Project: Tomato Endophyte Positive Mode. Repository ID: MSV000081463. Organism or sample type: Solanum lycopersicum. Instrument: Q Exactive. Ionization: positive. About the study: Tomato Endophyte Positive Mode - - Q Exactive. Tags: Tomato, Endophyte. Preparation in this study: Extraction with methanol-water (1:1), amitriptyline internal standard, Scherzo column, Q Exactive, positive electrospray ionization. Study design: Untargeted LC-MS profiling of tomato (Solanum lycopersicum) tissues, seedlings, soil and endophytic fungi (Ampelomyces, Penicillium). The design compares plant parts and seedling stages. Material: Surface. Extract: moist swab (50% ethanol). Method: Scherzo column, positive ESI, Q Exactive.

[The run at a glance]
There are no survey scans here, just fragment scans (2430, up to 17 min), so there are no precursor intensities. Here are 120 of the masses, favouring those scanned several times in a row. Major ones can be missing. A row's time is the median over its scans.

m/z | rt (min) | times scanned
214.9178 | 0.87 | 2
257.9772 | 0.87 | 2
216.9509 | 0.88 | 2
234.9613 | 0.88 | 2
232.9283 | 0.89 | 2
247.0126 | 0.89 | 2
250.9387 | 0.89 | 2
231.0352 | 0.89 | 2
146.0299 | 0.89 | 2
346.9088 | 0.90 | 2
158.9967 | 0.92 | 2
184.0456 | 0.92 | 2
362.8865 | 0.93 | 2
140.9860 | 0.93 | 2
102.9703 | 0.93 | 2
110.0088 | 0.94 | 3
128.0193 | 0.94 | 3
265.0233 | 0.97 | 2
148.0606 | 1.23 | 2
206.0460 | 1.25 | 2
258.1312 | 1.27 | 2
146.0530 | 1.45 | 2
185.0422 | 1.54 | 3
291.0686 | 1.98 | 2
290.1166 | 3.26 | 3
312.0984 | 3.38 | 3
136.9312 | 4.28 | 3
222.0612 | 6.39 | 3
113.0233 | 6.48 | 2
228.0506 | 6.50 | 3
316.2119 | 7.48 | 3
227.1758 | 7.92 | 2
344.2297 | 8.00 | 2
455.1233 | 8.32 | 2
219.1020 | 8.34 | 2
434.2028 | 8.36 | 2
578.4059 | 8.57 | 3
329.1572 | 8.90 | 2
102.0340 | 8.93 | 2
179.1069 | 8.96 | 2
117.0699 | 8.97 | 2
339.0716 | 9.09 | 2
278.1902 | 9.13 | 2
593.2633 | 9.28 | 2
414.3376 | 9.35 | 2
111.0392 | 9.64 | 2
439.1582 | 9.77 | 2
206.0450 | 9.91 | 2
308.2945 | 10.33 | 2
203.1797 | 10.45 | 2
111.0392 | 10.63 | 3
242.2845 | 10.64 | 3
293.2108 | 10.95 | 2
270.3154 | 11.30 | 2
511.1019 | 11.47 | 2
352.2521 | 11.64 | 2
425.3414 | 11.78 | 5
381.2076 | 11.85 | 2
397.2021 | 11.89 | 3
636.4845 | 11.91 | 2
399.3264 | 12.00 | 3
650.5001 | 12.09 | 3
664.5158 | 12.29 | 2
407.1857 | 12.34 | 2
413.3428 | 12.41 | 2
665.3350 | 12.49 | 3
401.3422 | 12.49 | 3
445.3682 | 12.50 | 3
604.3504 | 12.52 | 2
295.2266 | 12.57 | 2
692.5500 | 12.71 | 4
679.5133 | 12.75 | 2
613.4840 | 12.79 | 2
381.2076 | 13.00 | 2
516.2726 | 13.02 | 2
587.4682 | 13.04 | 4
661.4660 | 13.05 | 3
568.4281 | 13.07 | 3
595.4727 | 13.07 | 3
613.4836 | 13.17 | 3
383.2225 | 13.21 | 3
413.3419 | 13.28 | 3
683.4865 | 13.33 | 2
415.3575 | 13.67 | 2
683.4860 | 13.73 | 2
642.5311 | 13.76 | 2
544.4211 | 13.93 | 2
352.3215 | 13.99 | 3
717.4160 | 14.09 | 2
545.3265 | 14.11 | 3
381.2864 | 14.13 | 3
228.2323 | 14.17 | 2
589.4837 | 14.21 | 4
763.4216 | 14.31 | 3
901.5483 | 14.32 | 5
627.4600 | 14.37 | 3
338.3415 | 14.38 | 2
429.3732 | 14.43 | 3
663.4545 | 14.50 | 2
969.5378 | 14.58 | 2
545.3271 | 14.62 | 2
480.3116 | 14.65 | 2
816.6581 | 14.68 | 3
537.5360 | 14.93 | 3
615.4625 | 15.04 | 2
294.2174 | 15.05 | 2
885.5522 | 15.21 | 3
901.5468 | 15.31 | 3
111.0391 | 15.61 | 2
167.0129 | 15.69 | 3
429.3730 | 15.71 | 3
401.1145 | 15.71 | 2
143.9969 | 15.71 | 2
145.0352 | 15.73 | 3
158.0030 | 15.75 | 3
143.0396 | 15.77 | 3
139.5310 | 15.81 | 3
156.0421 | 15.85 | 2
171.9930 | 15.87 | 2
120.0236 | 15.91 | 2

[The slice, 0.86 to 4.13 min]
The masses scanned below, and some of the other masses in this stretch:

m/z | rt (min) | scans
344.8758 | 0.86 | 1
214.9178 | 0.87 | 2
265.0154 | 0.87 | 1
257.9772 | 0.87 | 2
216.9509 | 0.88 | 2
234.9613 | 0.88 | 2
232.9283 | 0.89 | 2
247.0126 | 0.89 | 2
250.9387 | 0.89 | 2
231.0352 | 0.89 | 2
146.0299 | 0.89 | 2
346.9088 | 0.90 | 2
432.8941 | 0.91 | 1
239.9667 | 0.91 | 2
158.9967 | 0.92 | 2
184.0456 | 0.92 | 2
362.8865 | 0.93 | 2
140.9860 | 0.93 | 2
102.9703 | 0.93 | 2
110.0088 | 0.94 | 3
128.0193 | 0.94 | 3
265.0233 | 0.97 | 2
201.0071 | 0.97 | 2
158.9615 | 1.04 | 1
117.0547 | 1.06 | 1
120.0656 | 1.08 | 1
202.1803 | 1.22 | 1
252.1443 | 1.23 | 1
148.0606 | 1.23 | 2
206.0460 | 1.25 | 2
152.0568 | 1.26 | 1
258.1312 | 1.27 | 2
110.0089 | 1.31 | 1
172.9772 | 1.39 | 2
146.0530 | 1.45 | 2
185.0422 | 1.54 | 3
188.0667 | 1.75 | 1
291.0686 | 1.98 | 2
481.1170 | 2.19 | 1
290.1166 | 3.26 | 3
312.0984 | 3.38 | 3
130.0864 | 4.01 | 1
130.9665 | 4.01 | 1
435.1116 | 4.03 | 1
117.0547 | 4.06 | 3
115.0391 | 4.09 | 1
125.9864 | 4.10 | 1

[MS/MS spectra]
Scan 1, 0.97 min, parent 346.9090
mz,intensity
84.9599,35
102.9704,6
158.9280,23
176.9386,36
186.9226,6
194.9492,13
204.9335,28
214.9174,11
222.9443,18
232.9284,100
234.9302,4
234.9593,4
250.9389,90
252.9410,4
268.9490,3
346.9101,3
Reads as inorganic or metal-containing ion.

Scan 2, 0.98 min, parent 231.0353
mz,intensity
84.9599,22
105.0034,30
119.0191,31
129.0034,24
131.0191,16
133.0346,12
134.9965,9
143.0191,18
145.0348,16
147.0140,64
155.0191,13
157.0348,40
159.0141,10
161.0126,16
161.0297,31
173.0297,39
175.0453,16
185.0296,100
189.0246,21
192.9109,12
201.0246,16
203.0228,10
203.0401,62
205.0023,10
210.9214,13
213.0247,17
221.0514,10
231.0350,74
Neutral losses: CO to 203.0401, C2H2O to 189.0246, CH2O2 to 185.0296, C2H2O3 to 157.0348. Formula: undetermined. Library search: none.

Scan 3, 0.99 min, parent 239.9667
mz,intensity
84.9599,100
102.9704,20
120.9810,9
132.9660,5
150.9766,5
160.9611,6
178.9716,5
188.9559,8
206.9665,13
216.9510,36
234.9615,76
Reads as inorganic or metal-containing ion.

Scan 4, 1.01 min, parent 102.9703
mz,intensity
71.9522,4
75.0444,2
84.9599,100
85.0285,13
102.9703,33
Reads as inorganic or metal-containing ion.

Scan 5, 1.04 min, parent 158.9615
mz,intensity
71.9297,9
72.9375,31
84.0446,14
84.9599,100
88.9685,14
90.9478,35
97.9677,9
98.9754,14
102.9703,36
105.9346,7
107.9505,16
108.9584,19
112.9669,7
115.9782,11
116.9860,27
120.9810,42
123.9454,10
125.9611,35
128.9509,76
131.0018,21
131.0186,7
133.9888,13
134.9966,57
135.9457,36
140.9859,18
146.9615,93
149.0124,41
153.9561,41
Reads as salt cluster ion.

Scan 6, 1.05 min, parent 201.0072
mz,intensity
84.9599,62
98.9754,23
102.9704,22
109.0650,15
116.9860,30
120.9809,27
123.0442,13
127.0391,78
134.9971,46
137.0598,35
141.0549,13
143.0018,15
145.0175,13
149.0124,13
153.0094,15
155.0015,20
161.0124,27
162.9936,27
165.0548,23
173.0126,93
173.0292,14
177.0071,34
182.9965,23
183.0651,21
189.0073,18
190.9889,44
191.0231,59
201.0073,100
Neutral losses: H2O to 182.9965, CO to 173.0126, CH2O2 to 155.0015. Formula: undetermined. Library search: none.

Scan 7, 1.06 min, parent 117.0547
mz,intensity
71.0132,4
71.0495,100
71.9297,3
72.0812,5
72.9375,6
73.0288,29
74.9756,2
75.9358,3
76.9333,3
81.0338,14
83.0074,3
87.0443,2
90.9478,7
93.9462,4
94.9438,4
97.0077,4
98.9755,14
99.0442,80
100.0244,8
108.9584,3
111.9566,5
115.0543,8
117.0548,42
Likely formula C5H8O3 ([M+H]+, ion C5H9O3+).
Peak formulas, by exact mass:
  117.0548 = precursor
  99.0442 = C5H7O2+ (loss of H2O)
  81.0338 = C5H5O+ (loss of 2 H2O)
  73.0288 = C3H5O2+ (loss of C2H4O)
  71.0495 = C4H7O+ (loss of CH2O2)

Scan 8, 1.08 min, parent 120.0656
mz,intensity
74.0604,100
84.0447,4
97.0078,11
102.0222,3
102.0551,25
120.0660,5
Likely formula C4H9NO3 ([M+H]+, ion C4H10NO3+). Class: Carboxylic acids and derivatives.
Structure candidates for C4H9NO3 [M+H]+, most likely first:
  threonine, CC(O)C(N)C(=O)O (32%)
  none of these (68%)
Peak formulas, by exact mass:
  120.0660 = precursor
  102.0551 = C4H8NO2+ (loss of H2O)
  84.0447 = C4H6NO+ (loss of 2 H2O)
  74.0604 = C3H8NO+ (loss of CH2O2)

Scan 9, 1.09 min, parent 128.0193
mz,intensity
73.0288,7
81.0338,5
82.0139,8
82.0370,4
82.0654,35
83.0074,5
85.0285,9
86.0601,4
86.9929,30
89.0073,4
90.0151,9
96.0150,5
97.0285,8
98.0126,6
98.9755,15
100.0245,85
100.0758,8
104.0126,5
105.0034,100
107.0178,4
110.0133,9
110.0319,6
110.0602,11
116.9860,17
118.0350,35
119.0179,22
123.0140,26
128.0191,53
Likely magnesium adduct ion: MgC3H6NO3+.

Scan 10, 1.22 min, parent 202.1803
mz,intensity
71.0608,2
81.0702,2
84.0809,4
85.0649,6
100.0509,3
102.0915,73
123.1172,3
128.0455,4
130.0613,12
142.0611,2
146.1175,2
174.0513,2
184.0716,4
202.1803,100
Putatively 4-Hydroxy-1-(2-hydroxyethyl)-2,2,6,6-tetramethylpiperidine (C11H23NO2, [M+H]+): CC1(C)CC(O)CC(C)(C)N1CCO No standard was run, so an isomer is possible.
Peak formulas, by exact mass:
  202.1803 = precursor
  146.1175 = C7H16NO2+ (loss of C4H8)
  123.1172 = C9H15+
  102.0915 = C5H12NO+
  85.0649 = C5H9O+
  84.0809 = C5H10N+ tetrahydropyridinium (piperidine type)
  81.0702 = C6H9+

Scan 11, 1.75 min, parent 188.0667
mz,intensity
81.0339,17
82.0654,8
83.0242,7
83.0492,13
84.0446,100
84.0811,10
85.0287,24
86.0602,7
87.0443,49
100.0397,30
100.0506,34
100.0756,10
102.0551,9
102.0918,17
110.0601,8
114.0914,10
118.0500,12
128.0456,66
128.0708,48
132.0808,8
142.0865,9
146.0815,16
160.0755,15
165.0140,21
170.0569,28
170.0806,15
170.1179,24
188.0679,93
The ion is C6H10N3O4+.
Peak formulas, by exact mass:
  188.0679 = precursor
  170.0569 = C6H8N3O3+ (loss of H2O)
  128.0456 = C4H6N3O2+ (loss of C2H4O2)
  118.0500 = C4H8NO3+ (loss of C2H2N2O)
  100.0756 = C5H10NO+ (loss of CN2O3)
  100.0506 = C3H6N3O+ (loss of C3H4O3)
  100.0397 = C4H6NO2+ (loss of C2H4N2O2)
  87.0443 = C4H7O2+
  86.0602 = C4H8NO+
  85.0287 = C4H5O2+
  84.0811 = C5H10N+
  84.0446 = C4H6NO+
  83.0492 = C5H7O+
  83.0242 = C3H3N2O+
  82.0654 = C5H8N+
  81.0339 = C5H5O+

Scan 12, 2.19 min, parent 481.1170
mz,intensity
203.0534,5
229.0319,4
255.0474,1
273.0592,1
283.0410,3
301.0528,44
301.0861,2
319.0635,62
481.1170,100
Likely formula C16H26O15 ([M+Na]+, ion C16H26NaO15+).
Peak formulas, by exact mass:
  481.1170 = precursor
  319.0635 = C10H16NaO10+
  301.0528 = C10H14NaO9+
  229.0319 = C7H10NaO7+
  203.0534 = C6H12NaO6+

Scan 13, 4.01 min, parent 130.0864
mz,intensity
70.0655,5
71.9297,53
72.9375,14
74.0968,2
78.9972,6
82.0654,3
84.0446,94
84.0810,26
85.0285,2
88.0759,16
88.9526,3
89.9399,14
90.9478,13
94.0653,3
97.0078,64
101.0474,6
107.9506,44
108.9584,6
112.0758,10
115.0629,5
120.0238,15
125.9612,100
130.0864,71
Likely formula C6H11NO2 ([M+H]+, ion C6H12NO2+). Some main peaks are unassigned, so the spectrum may be mixed.

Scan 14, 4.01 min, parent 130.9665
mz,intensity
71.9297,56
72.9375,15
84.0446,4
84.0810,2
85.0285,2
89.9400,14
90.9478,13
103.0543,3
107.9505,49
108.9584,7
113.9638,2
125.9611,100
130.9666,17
Reads as inorganic or metal-containing ion.

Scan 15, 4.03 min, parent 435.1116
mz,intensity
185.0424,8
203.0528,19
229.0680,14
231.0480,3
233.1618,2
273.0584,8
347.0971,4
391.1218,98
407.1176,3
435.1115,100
Likely formula C15H24O13 ([M+Na]+, ion C15H24NaO13+). Class: Organooxygen compounds.
Peak formulas, by exact mass:
  435.1115 = precursor
  391.1218 = C14H24NaO11+ (loss of CO2)
  273.0584 = C9H14NaO8+
  229.0680 = C8H14NaO6+
  203.0528 = C6H12NaO6+
  185.0424 = C6H10NaO5+

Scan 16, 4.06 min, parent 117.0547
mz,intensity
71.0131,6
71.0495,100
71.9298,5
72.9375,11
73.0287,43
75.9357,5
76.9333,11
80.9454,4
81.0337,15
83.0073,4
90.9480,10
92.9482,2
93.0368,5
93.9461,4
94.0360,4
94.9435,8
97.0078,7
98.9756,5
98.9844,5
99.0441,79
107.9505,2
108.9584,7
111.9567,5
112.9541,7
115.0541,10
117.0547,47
Likely formula C5H8O3 ([M+H]+, ion C5H9O3+).
Peak formulas, by exact mass:
  117.0547 = precursor
  99.0441 = C5H7O2+ (loss of H2O)
  81.0337 = C5H5O+ (loss of 2 H2O)
  73.0287 = C3H5O2+ (loss of C2H4O)
  71.0495 = C4H7O+ (loss of CH2O2)
  71.0131 = C3H3O2+ (loss of C2H6O)

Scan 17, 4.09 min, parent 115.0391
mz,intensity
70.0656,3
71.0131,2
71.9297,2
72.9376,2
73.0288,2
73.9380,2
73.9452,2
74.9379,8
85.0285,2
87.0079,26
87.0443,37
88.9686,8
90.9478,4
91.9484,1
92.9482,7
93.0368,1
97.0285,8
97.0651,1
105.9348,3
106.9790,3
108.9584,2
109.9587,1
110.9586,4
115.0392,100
Likely formula C5H6O3 ([M+H]+, ion C5H7O3+). A better scan would help confirm this.
Structure candidates for C5H6O3 [M+H]+, most likely first:
  4-hydroxy-2,3-dihydropyran-6-one, O=C1C=C(O)CCO1 (8%)
  2,3-dihydro-1,4-dioxepin-5-one, O=C1C=COCCO1 (4%)
  CC1=C(O)C(=O)CO1 (4%)
  none of these (84%)
Peak formulas, by exact mass:
  115.0392 = precursor
  97.0285 = C5H5O2+ (loss of H2O)
  87.0443 = C4H7O2+ (loss of CO)
  87.0079 = C3H3O3+ (loss of C2H4)
  85.0285 = C4H5O2+ (loss of CH2O)
  73.0288 = C3H5O2+ (loss of C2H2O)
  71.0131 = C3H3O2+ (loss of C2H4O)

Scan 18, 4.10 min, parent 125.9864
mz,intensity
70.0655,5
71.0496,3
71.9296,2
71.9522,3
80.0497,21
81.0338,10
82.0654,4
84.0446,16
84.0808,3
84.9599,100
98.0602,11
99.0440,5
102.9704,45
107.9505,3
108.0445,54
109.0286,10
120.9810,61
Likely calcium adduct ion: CaC3H4NO2+.

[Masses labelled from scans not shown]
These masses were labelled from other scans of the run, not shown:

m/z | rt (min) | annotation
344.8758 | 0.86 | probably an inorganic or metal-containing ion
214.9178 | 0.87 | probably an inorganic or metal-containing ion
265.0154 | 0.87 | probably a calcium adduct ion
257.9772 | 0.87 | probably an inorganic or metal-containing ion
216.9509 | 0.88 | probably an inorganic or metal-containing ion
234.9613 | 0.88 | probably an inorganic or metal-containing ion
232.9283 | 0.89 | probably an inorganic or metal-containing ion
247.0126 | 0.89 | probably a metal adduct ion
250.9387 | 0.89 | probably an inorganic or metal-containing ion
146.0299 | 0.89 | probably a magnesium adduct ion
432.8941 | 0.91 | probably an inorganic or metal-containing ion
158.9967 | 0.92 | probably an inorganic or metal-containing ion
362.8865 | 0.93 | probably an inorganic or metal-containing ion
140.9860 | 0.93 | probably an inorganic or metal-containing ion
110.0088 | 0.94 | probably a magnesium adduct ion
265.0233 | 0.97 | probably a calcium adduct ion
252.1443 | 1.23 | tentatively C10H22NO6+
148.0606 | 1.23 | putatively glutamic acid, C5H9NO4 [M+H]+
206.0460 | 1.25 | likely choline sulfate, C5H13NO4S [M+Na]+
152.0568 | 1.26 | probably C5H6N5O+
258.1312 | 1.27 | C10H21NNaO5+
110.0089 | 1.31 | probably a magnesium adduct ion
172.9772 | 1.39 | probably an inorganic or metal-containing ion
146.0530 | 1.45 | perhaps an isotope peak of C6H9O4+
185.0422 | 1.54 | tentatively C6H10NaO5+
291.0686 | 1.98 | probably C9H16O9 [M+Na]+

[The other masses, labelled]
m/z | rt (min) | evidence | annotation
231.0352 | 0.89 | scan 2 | unlabelled
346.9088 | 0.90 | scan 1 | probably an inorganic or metal-containing ion
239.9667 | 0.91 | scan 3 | probably an inorganic or metal-containing ion
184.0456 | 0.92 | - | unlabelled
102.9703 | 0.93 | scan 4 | probably an inorganic or metal-containing ion
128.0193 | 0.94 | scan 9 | probably a magnesium adduct ion
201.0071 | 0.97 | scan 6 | unlabelled
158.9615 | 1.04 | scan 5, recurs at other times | probably a salt cluster ion (perhaps background, or a peak's tail)
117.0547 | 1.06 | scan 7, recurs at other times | probably C5H8O3 [M+H]+ (perhaps background, or a peak's tail)
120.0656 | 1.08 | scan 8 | probably C4H9NO3 [M+H]+
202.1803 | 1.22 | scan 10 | putatively 4-Hydroxy-1-(2-hydroxyethyl)-2,2,6,6-tetramethylpiperidine, C11H23NO2 [M+H]+, usually a lab contaminant
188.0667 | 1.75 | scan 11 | C6H10N3O4+
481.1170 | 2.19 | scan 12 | probably C16H26O15 [M+Na]+
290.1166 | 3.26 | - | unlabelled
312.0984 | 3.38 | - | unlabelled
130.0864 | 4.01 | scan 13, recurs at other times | probably C6H11NO2 [M+H]+ (the spectrum may be mixed) (perhaps background, or a peak's tail)
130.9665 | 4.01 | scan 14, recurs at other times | probably an inorganic or metal-containing ion (perhaps background, or a peak's tail)
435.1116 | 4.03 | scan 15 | probably C15H24O13 [M+Na]+
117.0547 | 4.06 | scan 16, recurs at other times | probably C5H8O3 [M+H]+ (perhaps background, or a peak's tail)
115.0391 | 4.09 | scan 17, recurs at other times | probably C5H6O3 [M+H]+ (perhaps background, or a peak's tail)
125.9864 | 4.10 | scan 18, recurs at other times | probably a calcium adduct ion (perhaps background, or a peak's tail)